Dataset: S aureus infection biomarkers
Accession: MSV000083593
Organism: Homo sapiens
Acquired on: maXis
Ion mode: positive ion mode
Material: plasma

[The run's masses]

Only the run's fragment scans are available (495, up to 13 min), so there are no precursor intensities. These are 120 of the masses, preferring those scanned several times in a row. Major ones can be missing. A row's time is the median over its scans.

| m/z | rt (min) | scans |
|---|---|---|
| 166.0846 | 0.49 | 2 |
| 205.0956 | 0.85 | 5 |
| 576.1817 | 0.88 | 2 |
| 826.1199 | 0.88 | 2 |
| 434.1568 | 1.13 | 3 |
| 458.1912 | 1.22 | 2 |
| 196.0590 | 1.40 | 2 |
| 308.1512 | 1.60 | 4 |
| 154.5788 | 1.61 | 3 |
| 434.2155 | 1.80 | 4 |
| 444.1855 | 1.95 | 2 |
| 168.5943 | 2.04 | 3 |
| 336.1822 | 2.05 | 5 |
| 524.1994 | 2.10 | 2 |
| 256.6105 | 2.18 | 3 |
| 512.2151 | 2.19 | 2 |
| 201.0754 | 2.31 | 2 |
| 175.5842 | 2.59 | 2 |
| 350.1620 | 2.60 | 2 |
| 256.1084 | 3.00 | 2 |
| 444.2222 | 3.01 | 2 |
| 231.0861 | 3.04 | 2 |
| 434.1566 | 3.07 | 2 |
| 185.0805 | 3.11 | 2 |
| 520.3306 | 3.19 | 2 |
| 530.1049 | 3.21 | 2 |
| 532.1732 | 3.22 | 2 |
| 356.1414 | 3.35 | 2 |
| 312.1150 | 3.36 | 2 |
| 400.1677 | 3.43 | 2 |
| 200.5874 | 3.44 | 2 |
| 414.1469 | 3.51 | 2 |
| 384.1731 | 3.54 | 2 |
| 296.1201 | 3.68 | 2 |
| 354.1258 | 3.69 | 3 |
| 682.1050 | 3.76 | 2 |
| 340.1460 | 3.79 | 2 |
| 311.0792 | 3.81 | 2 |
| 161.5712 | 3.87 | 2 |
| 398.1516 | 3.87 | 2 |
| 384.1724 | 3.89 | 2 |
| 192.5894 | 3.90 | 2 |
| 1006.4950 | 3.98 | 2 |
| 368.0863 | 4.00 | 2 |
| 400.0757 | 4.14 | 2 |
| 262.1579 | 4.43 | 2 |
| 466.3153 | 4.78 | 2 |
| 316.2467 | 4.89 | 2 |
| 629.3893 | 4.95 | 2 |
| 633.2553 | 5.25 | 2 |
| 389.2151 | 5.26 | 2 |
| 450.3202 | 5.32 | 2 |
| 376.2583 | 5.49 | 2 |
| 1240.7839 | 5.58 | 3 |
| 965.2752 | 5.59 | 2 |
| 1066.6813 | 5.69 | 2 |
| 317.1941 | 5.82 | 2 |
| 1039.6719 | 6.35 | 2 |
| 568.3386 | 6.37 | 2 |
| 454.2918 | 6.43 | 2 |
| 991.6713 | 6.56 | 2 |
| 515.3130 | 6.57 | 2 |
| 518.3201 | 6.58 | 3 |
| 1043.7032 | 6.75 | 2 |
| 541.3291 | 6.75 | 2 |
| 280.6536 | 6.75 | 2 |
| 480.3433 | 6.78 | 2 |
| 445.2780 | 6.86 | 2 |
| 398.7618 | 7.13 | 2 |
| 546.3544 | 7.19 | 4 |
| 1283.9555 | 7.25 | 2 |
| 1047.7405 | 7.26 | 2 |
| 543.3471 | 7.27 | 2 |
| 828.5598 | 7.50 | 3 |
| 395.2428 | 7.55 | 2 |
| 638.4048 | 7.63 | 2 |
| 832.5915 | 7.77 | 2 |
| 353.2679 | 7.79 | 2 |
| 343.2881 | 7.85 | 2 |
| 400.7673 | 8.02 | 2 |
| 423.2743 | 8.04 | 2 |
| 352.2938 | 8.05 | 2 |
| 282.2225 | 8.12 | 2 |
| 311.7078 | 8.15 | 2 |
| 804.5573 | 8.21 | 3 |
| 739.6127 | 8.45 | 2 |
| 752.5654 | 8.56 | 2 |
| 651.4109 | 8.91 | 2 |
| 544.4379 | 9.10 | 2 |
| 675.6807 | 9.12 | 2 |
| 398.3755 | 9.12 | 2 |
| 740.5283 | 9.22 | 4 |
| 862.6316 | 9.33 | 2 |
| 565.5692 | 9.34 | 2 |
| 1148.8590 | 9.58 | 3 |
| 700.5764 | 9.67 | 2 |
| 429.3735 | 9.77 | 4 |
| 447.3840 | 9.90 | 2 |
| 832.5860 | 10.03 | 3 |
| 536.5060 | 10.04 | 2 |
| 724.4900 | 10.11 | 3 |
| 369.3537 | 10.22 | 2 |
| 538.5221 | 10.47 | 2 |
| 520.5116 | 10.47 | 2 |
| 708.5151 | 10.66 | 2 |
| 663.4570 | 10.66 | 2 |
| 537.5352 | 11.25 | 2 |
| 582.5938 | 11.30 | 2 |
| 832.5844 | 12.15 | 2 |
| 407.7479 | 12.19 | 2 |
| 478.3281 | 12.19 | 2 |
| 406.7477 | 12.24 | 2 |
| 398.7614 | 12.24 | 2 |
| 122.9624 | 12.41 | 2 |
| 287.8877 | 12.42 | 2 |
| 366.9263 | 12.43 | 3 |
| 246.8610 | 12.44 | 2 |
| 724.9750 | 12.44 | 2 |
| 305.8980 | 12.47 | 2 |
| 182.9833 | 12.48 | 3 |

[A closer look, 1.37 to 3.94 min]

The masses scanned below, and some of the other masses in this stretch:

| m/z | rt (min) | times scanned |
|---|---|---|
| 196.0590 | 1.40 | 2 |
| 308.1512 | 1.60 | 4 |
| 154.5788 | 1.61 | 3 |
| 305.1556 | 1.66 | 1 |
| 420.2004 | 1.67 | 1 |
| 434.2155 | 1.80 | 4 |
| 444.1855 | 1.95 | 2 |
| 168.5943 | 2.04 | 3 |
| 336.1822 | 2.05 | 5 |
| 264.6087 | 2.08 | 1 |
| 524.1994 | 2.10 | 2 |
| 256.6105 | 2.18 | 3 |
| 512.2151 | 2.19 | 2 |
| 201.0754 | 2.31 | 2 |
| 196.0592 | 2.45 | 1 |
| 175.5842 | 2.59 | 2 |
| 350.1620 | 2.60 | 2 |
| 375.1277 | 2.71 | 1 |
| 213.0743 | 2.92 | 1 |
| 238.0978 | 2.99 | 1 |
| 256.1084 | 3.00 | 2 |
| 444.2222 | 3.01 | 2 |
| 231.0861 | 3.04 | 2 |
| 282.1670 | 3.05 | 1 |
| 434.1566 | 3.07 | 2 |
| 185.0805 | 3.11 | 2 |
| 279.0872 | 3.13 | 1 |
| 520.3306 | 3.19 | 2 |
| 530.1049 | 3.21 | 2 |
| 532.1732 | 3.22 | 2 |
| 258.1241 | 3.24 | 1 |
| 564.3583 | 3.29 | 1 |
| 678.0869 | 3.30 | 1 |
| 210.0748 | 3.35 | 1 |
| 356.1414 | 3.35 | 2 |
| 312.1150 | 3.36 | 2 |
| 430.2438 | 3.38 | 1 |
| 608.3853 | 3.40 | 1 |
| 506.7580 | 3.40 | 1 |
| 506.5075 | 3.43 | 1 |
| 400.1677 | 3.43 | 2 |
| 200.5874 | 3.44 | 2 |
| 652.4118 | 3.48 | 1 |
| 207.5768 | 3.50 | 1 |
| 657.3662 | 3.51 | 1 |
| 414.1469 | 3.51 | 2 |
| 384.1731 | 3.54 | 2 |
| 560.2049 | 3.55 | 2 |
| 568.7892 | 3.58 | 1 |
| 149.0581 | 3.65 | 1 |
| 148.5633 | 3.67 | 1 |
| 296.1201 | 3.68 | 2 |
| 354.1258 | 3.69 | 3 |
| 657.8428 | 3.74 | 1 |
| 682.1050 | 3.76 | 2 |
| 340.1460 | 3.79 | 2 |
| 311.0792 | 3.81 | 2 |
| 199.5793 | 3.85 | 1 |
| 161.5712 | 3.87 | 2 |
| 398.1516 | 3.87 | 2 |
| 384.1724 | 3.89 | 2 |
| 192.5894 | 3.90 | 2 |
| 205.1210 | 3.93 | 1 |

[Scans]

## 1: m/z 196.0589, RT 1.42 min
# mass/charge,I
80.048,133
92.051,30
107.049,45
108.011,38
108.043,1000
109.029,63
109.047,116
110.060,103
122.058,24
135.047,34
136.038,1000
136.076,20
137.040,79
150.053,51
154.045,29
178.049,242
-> C9H9NO4, [M+H]+: N-Acetyl Mesalazine or an isomer (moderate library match). CC(=O)Nc1ccc(O)c(C(=O)O)c1. (Benzene and substituted derivatives).
Annotated peaks:
- 80.048 C5H6N+
- 108.043 C6H6NO+ (loss of C3H4O3)
- 110.060 C6H8NO+ (loss of C3H2O3)
- 136.038 C7H6NO2+ (loss of C2H4O2)
- 150.053 C8H8NO2+ (loss of CH2O2)
- 178.049 C9H8NO3+ (loss of H2O)

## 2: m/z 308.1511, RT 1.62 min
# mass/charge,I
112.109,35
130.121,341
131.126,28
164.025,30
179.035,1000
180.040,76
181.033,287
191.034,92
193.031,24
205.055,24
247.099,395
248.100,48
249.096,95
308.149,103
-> [M+H]+ of C16H22ClN3O: Cletoquine, CC(CCCNCCO)Nc1ccnc2cc(Cl)ccc12. Class: Quinolines and derivatives.
Possible structures for C16H22ClN3O [M+H]+ (probability):
- Cletoquine, CC(CCCNCCO)Nc1ccnc2cc(Cl)ccc12 0.96
- other 0.04
Annotated peaks:
- 130.121 C7H16NO+ from *C(C)CCCNCCO
- 179.035 C9H8ClN2+ from *Nc1ccnc2cc(Cl)ccc12
- 191.034 C10H8ClN2+
- 247.099 C14H16ClN2+ from *CCCC(C)Nc1ccnc2cc(Cl)ccc12
- 308.149 precursor

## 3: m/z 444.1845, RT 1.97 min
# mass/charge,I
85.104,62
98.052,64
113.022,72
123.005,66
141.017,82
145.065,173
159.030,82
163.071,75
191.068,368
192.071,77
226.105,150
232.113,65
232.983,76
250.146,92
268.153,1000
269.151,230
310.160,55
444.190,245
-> Tentatively CC(C)NCC(COc1ccc(CC(=O)O)cc1)OC1OC(C(=O)O)C(O)C(O)C1O or a related isomer (C20H29NO10, [M+H]+). Class: Organooxygen compounds.
Annotated peaks:
- 113.022 C5H5O3+
- 141.017 C6H5O4+
- 145.065 C10H9O+
- 191.068 C11H11O3+
- 226.105 C11H16NO4+
- 232.113 C17H14N+
- 268.153 C14H22NO4+
- 269.151 C18H21O2+

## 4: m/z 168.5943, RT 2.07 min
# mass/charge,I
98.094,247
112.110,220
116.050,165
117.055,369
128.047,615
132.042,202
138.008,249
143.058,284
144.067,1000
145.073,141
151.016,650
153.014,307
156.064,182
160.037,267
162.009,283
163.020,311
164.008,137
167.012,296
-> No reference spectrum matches. No confident formula.

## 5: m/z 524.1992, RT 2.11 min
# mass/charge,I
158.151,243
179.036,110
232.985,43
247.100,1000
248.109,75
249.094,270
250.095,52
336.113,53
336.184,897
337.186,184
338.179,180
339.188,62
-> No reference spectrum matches. Formula candidates: C25H31N3NaO8+ 0.09.

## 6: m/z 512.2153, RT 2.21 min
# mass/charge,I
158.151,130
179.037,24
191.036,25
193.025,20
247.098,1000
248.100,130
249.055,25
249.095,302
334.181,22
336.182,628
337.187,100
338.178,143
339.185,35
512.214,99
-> Likely formula C24H34ClN3O7 ([M+H]+, ion C24H35ClN3O7+).
Possible structures for C24H34ClN3O7 [M+H]+ (probability):
- CCN(CCCC(C)Nc1ccnc2cc(Cl)ccc12)CCOC1OC(C(=O)O)C(O)C(O)C1O (in silico) 0.22
- other 0.78
Annotated peaks:
- 247.098 C14H16ClN2+
- 249.095 C10H17O7+
- 336.182 C18H27ClN3O+
- 512.214 precursor

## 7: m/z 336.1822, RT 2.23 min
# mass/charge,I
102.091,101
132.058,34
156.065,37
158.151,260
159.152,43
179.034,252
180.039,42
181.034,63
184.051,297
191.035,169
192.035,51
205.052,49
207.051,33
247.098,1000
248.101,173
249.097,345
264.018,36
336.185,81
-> The ion is C18H27ClN3O+. Class: Quinolines and derivatives.
Annotated peaks:
- 102.091 C5H12NO+
- 158.151 C9H20NO+
- 191.035 C10H8ClN2+
- 205.052 C11H10ClN2+
- 247.098 C14H16ClN2+ (loss of C4H11NO)
- 336.185 precursor

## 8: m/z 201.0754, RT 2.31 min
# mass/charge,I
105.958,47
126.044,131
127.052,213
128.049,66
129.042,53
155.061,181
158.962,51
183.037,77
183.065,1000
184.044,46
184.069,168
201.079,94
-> Likely formula C10H8N4O ([M+H]+, ion C10H9N4O+).
Possible structures for C10H8N4O [M+H]+ (probability):
- OCc1nnc2c3ccccc3cnn12 0.42
- OCc1nc2c3ccccc3ncn2n1 (in silico) 0.05
- other 0.53
Annotated peaks:
- 128.049 C9H6N+ (loss of CH3N3O)
- 129.042 C8H5N2+ (loss of C2H4N2O)
- 183.065 C10H7N4+ (loss of H2O)

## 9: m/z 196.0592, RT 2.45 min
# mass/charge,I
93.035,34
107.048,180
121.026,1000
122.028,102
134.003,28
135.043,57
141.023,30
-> The ion is C9H10NO4+. Class: Benzene and substituted derivatives.
Annotated peaks:
- 107.048 C7H7O+ (loss of C2H3NO3)
- 121.026 C7H5O2+ (loss of C2H5NO2)
- 135.043 C8H7O2+ (loss of CH3NO2)

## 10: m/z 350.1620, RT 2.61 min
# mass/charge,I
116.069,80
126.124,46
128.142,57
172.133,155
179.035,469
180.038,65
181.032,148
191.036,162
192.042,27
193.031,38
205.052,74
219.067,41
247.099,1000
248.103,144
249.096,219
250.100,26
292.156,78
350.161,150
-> Likely formula C18H24ClN3O2 ([M+H]+, ion C18H25ClN3O2+). Class: Quinolines and derivatives.
Possible structures for C18H24ClN3O2 [M+H]+ (probability):
- CCN(CCCC(C)Nc1ccnc2cc(Cl)ccc12)CC(=O)O (in silico) 0.22
- other 0.78
Annotated peaks:
- 116.069 C5H10NO2+
- 128.142 C8H18N+
- 172.133 C9H18NO2+
- 179.035 C9H8ClN2+
- 191.036 C10H8ClN2+
- 205.052 C11H10ClN2+
- 219.067 C12H12ClN2+
- 247.099 C14H16ClN2+
- 292.156 C16H23ClN3+ (loss of C2H2O2)
- 350.161 precursor

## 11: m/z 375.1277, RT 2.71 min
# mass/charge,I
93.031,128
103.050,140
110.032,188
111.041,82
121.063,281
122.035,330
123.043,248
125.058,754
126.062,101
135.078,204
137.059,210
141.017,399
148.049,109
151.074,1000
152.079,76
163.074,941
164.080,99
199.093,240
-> Likely formula C16H22O10 ([M+H]+, ion C16H23O10+). Class: Organooxygen compounds.
Possible structures for C16H22O10 [M+H]+ (probability):
- COc1ccccc1OCC(O)COC1OC(C(=O)O)C(O)C(O)C1O (in silico) 0.07
- COc1ccccc1OCC(CO)OC1OC(C(=O)O)C(O)C(O)C1O (in silico) 0.05
- other 0.88
Annotated peaks:
- 93.031 C6H5O+
- 121.063 C8H9O+
- 123.043 C7H7O2+
- 125.058 C7H9O2+
- 135.078 C9H11O+
- 137.059 C8H9O2+
- 141.017 C6H5O4+
- 151.074 C9H11O2+
- 163.074 C10H11O2+
- 199.093 C10H15O4+

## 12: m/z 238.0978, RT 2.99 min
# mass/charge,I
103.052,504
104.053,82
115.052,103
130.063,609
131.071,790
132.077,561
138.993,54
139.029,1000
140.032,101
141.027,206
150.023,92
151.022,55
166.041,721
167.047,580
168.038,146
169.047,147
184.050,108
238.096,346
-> The ion is C13H17ClNO+.
Annotated peaks:
- 103.052 C8H7+
- 115.052 C9H7+
- 130.063 C9H8N+
- 138.993 C7H4ClO+ (loss of C6H13N)
- 139.029 C8H8Cl+ (loss of C5H9NO)
- 166.041 C9H9ClN+ (loss of C4H8O)
- 184.050 C9H11ClNO+ (loss of C4H6)
- 238.096 precursor

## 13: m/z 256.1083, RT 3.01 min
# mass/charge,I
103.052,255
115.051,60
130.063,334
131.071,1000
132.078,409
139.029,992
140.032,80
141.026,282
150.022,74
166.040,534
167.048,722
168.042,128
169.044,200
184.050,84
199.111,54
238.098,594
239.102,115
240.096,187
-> [M+H]+ of C13H18ClNO2, probably Radafaxine, CC1NC(C)(C)COC1(O)c1cccc(Cl)c1. Class: Oxazinanes.
Possible structures for C13H18ClNO2 [M+H]+ (probability):
- Radafaxine, CC1NC(C)(C)COC1(O)c1cccc(Cl)c1 0.77
- hydroxybupropion, CC(NC(C)(C)CO)C(=O)c1cccc(Cl)c1 0.12
- 2-(4-chlorophenyl)-3,5,5-trimethylmorpholin-2-ol, CC1NC(C)(C)COC1(O)c1ccc(Cl)cc1 0.04
- other 0.07
Annotated peaks:
- 103.052 C8H7+
- 130.063 C9H8N+
- 139.029 C8H8Cl+
- 166.040 C9H9ClN+ (loss of C4H10O2)
- 184.050 C9H11ClNO+ (loss of C4H8O)
- 238.098 C13H17ClNO+ (loss of H2O)

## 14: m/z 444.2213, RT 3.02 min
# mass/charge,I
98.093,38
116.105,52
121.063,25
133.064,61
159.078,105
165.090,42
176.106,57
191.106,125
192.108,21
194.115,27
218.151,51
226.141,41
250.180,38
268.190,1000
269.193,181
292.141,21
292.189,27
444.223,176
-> Likely formula C21H33NO9 ([M+H]+, ion C21H34NO9+).
Possible structures for C21H33NO9 [M+H]+ (probability):
- COCCc1ccc(OCC(CNC(C)C)OC2OC(C(=O)O)C(O)C(O)C2O)cc1 (in silico) 0.22
- other 0.78
Annotated peaks:
- 116.105 C6H14NO+
- 133.064 C9H9O+
- 159.078 C11H11O+
- 165.090 C10H13O2+
- 176.106 C11H14NO+
- 191.106 C12H15O2+
- 218.151 C14H20NO+
- 226.141 C12H20NO3+
- 268.190 C15H26NO3+
- 444.223 precursor

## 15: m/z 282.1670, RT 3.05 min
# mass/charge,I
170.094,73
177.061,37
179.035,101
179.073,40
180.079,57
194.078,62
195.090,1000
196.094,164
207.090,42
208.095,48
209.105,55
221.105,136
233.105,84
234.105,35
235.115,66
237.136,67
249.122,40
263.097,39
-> The ion is C13H25NNaO4+. This ion alone may not settle the call. Some main peaks are unassigned, so the spectrum may be mixed.

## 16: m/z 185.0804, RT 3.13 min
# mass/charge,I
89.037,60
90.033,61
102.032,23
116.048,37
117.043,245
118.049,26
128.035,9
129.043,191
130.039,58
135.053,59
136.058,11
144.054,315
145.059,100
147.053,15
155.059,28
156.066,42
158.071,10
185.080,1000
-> The ion is C10H9N4+. Class: Diazanaphthalenes.
Annotated peaks:
- 89.037 C7H5+ (loss of C3H4N4)
- 90.033 C6H4N+ (loss of C4H5N3)
- 102.032 C7H4N+ (loss of C3H5N3)
- 116.048 C8H6N+ (loss of C2H3N3)
- 117.043 C7H5N2+ (loss of C3H4N2)
- 129.043 C8H5N2+ (loss of C2H4N2)
- 130.039 C7H4N3+ (loss of C3H5N)
- 144.054 C8H6N3+ (loss of C2H3N)
- 185.080 precursor

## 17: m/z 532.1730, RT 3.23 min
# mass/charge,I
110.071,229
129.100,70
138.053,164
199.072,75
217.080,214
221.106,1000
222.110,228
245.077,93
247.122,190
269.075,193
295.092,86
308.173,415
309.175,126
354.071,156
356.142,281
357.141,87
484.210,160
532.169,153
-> Likely formula C25H29N3O8S ([M+H]+, ion C25H30N3O8S+). This scan alone may not settle the call.
Possible structures for C25H29N3O8S [M+H]+ (probability):
- O=C(O)C1OC(OCCN2CCN(C3=Nc4ccccc4[S+]([O-])c4ccccc43)CC2)C(O)C(O)C1O (in silico) 0.10
- other 0.90
Annotated peaks:
- 110.071 C5H8N3+
- 129.100 C6H13N2O+
- 138.053 C7H8NO2+
- 221.106 C15H13N2+
- 308.173 C19H22N3O+
- 484.210 C25H30N3O7+ (loss of OS)
- 532.169 precursor

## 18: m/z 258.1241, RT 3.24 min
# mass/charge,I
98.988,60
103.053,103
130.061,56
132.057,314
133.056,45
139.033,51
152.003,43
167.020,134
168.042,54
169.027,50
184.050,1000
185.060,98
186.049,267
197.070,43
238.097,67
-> Likely formula C13H20ClNO2 ([M+H]+, ion C13H21ClNO2+).
Possible structures for C13H20ClNO2 [M+H]+ (probability):
- CC(NC(C)(C)C)C(O)c1ccc(O)c(Cl)c1 0.10
- other 0.90
Annotated peaks:
- 103.053 C8H7+
- 132.057 C6H11ClN+
- 184.050 C9H11ClNO+ (loss of C4H10O)
- 197.070 C11H14ClO+ (loss of C2H7NO)

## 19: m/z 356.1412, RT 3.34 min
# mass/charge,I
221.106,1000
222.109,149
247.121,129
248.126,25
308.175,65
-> Likely formula C19H21N3O2S ([M+H]+, ion C19H22N3O2S+). Class: Benzothiazepines.
Possible structures for C19H21N3O2S [M+H]+ (probability):
- O=S1c2ccccc2N=C(N2CCN(CCO)CC2)c2ccccc21 (in silico) 0.22
- other 0.78
Annotated peaks:
- 221.106 C15H13N2+
- 247.121 C17H15N2+
- 308.175 C19H22N3O+ (loss of OS)

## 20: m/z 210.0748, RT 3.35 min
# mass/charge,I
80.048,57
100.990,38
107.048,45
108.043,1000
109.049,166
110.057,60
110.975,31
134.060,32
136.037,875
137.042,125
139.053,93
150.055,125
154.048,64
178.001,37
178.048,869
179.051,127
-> [M+H]+ of C10H11NO4, probably methyl 5-acetamido-2-hydroxybenzoate, COC(=O)c1cc(NC(C)=O)ccc1O. Class: Benzene and substituted derivatives.
Possible structures for C10H11NO4 [M+H]+ (probability):
- methyl 5-acetamido-2-hydroxybenzoate, COC(=O)c1cc(NC(C)=O)ccc1O 0.72
- methyl 4-acetamido-2-hydroxybenzoate, COC(=O)c1ccc(NC(C)=O)cc1O 0.06
- other 0.22
Annotated peaks:
- 80.048 C5H6N+
- 107.048 C7H7O+
- 108.043 C6H6NO+
- 136.037 C7H6NO2+ (loss of C3H6O2)
- 150.055 C8H8NO2+ from *c1cc(NC(C)=O)ccc1O
- 154.048 C7H8NO3+ (loss of C3H4O)
- 178.048 C9H8NO3+ (loss of CH4O)

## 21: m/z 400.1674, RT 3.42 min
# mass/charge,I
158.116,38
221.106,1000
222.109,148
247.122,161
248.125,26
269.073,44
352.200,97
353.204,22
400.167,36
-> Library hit: Quetiapine Sulfoxide; C21H25N3O3S; [M+H]+; [O-][S+]1c2ccccc2N=C(N2CCN(CCOCCO)CC2)c2ccccc21. (Benzothiazepines).
Annotated peaks:
- 158.116 C8H16NO2+
- 221.106 C15H13N2+
- 247.122 C17H15N2+
- 269.073 C15H13N2OS+
- 352.200 C21H26N3O2+ (loss of OS)
- 400.167 precursor

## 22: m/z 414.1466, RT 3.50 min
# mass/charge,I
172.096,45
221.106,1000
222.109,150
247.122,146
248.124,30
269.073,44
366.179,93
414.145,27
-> Likely formula C21H23N3O4S ([M+H]+, ion C21H24N3O4S+). Class: Benzothiazepines.
Possible structures for C21H23N3O4S [M+H]+ (probability):
- O=C(O)COCCN1CCN(C2=Nc3ccccc3S(=O)c3ccccc32)CC1 (in silico) 0.20
- other 0.80
Annotated peaks:
- 172.096 C8H14NO3+
- 221.106 C15H13N2+
- 247.122 C17H15N2+
- 269.073 C15H13N2OS+
- 366.179 C21H24N3O3+ (loss of OS)
- 414.145 precursor

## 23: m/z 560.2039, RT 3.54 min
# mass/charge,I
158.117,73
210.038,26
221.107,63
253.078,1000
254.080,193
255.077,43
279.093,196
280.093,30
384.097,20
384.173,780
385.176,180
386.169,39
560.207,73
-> Likely formula C27H33N3O8S ([M+H]+, ion C27H34N3O8S+). Class: Benzothiazepines.
Possible structures for C27H33N3O8S [M+H]+ (probability):
- O=C(O)C1OC(OCCOCCN2CCN(C3=Nc4ccccc4Sc4ccccc43)CC2)C(O)C(O)C1O (in silico) 0.22
- O=COC1OC(OCCOCCN2CCN(C3=Nc4ccccc4Sc4ccccc43)CC2)C(O)C(O)C1O 0.03
- other 0.75
Annotated peaks:
- 158.117 C8H16NO2+
- 384.173 C21H26N3O2S+
- 560.207 precursor

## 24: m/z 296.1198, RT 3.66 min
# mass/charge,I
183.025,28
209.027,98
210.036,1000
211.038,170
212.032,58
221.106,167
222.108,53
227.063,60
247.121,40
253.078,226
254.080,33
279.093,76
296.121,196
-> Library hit: c1ccc2c(c1)N=C(N1CCNCC1)c1ccccc1S2; C17H17N3S; [M+H]+. (Organoheterocyclic compounds / Benzothiazepines).
Annotated peaks:
- 183.025 C12H7S+
- 210.036 C13H8NS+ from *C1=Nc2ccccc2Sc2ccccc21
- 221.106 C15H13N2+ (loss of C2H5NS)
- 227.063 C13H11N2S+ (loss of C4H7N)
- 247.121 C17H15N2+ (loss of H3NS)
- 253.078 C15H13N2S+ (loss of C2H5N)
- 279.093 C17H15N2S+ (loss of NH3)
- 296.121 precursor

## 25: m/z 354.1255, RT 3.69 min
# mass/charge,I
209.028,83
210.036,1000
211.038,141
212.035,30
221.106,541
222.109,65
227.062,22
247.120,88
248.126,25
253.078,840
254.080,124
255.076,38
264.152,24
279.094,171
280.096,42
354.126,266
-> Likely formula C19H19N3O2S ([M+H]+, ion C19H20N3O2S+). Class: Benzothiazepines.
Possible structures for C19H19N3O2S [M+H]+ (probability):
- O=C(O)CN1CCN(C2=Nc3ccccc3Sc3ccccc32)CC1 (in silico) 0.21
- other 0.79
Annotated peaks:
- 210.036 C13H8NS+
- 221.106 C15H13N2+
- 247.120 C17H15N2+
- 253.078 C15H13N2S+
- 279.094 C17H15N2S+ (loss of C2H5NO2)
- 354.126 precursor

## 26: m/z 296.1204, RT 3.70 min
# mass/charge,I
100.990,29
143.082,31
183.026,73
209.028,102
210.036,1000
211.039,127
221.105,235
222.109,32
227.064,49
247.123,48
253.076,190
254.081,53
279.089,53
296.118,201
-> C17H17N3S, [M+H]+, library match (level 2). SMILES c1ccc2c(c1)N=C(N1CCNCC1)c1ccccc1S2. Belongs to Organoheterocyclic compounds / Benzothiazepines.
Annotated peaks:
- 183.026 C12H7S+
- 210.036 C13H8NS+ from *C1=Nc2ccccc2Sc2ccccc21
- 221.105 C15H13N2+ (loss of C2H5NS)
- 227.064 C13H11N2S+ (loss of C4H7N)
- 247.123 C17H15N2+ (loss of H3NS)
- 253.076 C15H13N2S+ (loss of C2H5N)
- 296.118 precursor

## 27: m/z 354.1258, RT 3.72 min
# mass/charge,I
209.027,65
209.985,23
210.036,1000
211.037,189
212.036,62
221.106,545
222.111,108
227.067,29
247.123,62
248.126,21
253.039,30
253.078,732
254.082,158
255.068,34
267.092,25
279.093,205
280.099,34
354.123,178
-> Likely formula C19H19N3O2S ([M+H]+, ion C19H20N3O2S+). Class: Benzothiazepines.
Possible structures for C19H19N3O2S [M+H]+ (probability):
- O=C(O)CN1CCN(C2=Nc3ccccc3Sc3ccccc32)CC1 (in silico) 0.21
- other 0.79
Annotated peaks:
- 210.036 C13H8NS+
- 221.106 C15H13N2+
- 253.078 C15H13N2S+
- 279.093 C17H15N2S+ (loss of C2H5NO2)
- 354.123 precursor

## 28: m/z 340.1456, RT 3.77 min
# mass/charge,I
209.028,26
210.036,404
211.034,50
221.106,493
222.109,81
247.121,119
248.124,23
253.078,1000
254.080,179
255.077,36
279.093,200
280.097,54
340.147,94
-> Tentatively Quetiapine Hydroxy Impurity, OCCN1CCN(C2=Nc3ccccc3Sc3ccccc32)CC1 (C19H21N3OS, [M+H]+). Class: Benzothiazepines.
Possible structures for C19H21N3OS [M+H]+ (probability):
- Quetiapine Hydroxy Impurity, OCCN1CCN(C2=Nc3ccccc3Sc3ccccc32)CC1 0.68
- [CH2-][S+]1C2=C(C=C=C2)C(N2CCN(CCO)CC2)=Nc2ccccc21 (in silico) 0.03
- other 0.29
Annotated peaks:
- 210.036 C13H8NS+
- 221.106 C15H13N2+
- 247.121 C17H15N2+ (loss of C2H7NOS)
- 253.078 C15H13N2S+ (loss of C4H9NO)
- 279.093 C17H15N2S+ (loss of C2H7NO)
- 340.147 precursor

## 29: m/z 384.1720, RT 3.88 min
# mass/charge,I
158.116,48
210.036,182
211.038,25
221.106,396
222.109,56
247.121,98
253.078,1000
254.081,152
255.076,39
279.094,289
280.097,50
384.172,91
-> [M+H]+, C21H25N3O2S, OCCOCCN1CCN(C2=Nc3ccccc3Sc3ccccc32)CC1, Quetiapine [level 2]. (Benzothiazepines).
Annotated peaks:
- 158.116 C8H16NO2+
- 210.036 C13H8NS+ from *C1=Nc2ccccc2Sc2ccccc21
- 221.106 C15H13N2+
- 247.121 C17H15N2+
- 253.078 C15H13N2S+
- 279.094 C17H15N2S+
- 384.172 precursor

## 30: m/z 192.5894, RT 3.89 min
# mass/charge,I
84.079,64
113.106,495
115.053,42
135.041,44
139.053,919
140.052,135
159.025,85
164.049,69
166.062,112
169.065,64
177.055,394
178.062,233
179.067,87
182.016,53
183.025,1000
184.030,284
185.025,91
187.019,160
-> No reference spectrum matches. No confident formula.

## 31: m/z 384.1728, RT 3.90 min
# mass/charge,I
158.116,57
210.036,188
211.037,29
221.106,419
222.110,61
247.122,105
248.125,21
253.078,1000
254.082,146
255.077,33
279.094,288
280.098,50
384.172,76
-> Neutral formula C21H25N3O2S ([M+H]+); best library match Quetiapine, SMILES C1CN(C2=Nc3ccccc3Sc3ccccc32)CCN1CCOCCO. Class: Organoheterocyclic compounds / Benzothiazepines.
Annotated peaks:
- 158.116 C8H16NO2+
- 210.036 C13H8NS+ from *C1=Nc2ccccc2Sc2ccccc21
- 221.106 C15H13N2+
- 247.122 C17H15N2+
- 253.078 C15H13N2S+
- 279.094 C17H15N2S+
- 384.172 precursor

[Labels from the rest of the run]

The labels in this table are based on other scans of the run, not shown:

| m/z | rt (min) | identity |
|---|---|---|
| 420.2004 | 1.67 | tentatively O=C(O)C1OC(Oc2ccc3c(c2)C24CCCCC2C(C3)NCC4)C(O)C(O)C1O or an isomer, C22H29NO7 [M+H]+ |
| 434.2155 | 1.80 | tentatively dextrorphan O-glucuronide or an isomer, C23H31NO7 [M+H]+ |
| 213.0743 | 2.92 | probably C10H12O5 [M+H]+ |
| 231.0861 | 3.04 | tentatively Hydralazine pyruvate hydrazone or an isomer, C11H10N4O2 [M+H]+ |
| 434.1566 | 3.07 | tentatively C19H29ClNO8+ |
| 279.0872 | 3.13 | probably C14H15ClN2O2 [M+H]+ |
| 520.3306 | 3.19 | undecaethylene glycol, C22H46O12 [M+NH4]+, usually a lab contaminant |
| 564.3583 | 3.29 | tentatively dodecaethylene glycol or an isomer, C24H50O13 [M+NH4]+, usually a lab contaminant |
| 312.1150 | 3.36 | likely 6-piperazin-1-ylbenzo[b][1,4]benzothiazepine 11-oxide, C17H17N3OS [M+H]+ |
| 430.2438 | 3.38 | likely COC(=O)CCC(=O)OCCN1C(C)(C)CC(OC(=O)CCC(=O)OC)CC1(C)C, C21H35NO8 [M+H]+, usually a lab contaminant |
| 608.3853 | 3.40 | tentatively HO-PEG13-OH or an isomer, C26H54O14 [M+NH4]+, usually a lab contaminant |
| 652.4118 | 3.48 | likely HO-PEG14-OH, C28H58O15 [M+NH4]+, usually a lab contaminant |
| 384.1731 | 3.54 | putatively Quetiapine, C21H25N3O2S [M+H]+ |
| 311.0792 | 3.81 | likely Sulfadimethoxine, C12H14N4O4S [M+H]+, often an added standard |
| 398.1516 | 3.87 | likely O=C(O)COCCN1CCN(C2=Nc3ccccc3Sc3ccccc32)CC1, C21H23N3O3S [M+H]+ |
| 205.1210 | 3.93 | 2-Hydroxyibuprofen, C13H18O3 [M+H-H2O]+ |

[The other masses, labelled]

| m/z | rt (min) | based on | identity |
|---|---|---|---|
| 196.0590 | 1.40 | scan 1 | tentatively N-Acetyl Mesalazine or an isomer, C9H9NO4 [M+H]+ |
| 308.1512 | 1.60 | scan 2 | Cletoquine, C16H22ClN3O [M+H]+ |
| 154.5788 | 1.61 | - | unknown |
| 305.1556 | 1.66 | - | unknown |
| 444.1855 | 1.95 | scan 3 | tentatively CC(C)NCC(COc1ccc(CC(=O)O)cc1)OC1OC(C(=O)O)C(O)C(O)C1O or an isomer, C20H29NO10 [M+H]+ |
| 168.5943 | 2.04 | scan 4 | unknown |
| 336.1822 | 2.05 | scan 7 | C18H27ClN3O+ |
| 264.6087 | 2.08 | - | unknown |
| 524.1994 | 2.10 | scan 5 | unknown |
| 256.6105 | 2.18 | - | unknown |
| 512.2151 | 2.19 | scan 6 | probably C24H34ClN3O7 [M+H]+ |
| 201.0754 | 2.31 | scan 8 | probably C10H8N4O [M+H]+ |
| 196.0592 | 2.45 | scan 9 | C9H10NO4+ |
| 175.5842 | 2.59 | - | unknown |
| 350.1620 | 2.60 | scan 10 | probably C18H24ClN3O2 [M+H]+ |
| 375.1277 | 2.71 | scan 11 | probably C16H22O10 [M+H]+ |
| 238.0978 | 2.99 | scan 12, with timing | probably [M+H-H2O]+ of the molecule that gives 256.1084 (likely Radafaxine) |
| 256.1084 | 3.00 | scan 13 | likely Radafaxine, C13H18ClNO2 [M+H]+ |
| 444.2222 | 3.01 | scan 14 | probably C21H33NO9 [M+H]+ |
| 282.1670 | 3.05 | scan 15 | probably C13H25NNaO4+ (the spectrum may be mixed) |
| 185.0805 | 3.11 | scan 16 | C10H9N4+ |
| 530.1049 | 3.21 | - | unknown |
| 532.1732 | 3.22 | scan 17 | probably C25H29N3O8S [M+H]+ |
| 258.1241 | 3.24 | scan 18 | probably C13H20ClNO2 [M+H]+ |
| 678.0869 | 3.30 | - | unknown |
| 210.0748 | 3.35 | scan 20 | likely methyl 5-acetamido-2-hydroxybenzoate, C10H11NO4 [M+H]+ |
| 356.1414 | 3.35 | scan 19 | probably C19H21N3O2S [M+H]+ |
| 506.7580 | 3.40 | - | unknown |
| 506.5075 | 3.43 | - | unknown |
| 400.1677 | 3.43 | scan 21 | putatively Quetiapine Sulfoxide, C21H25N3O3S [M+H]+ |
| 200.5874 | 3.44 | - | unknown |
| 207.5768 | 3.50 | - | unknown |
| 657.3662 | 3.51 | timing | probably [M+Na]+ of the molecule that gives 652.4118 (likely HO-PEG14-OH), usually a lab contaminant |
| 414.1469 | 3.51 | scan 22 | probably C21H23N3O4S [M+H]+ |
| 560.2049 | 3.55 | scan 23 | probably C27H33N3O8S [M+H]+ |
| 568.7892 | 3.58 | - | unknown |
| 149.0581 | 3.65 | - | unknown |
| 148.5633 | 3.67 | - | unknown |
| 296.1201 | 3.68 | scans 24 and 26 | putatively c1ccc2c(c1)N=C(N1CCNCC1)c1ccccc1S2, C17H17N3S [M+H]+ |
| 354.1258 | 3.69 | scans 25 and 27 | probably C19H19N3O2S [M+H]+ |
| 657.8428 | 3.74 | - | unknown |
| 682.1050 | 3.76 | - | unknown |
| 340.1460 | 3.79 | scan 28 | tentatively Quetiapine Hydroxy Impurity, C19H21N3OS [M+H]+ |
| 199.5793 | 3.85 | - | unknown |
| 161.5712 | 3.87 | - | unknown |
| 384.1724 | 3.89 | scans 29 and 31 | putatively Quetiapine, C21H25N3O2S [M+H]+ |
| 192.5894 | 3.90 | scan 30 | unknown |

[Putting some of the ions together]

- At 3.00 min, 2 masses probably come from one molecule, likely Radafaxine (C13H18ClNO2): 256.1084 [M+H]+ and 238.0978 [M+H-H2O]+.
- At 3.48 min, 2 masses probably come from one molecule, likely HO-PEG14-OH (C28H58O15), usually a lab contaminant: 652.4118 [M+NH4]+ and 657.3662 [M+Na]+.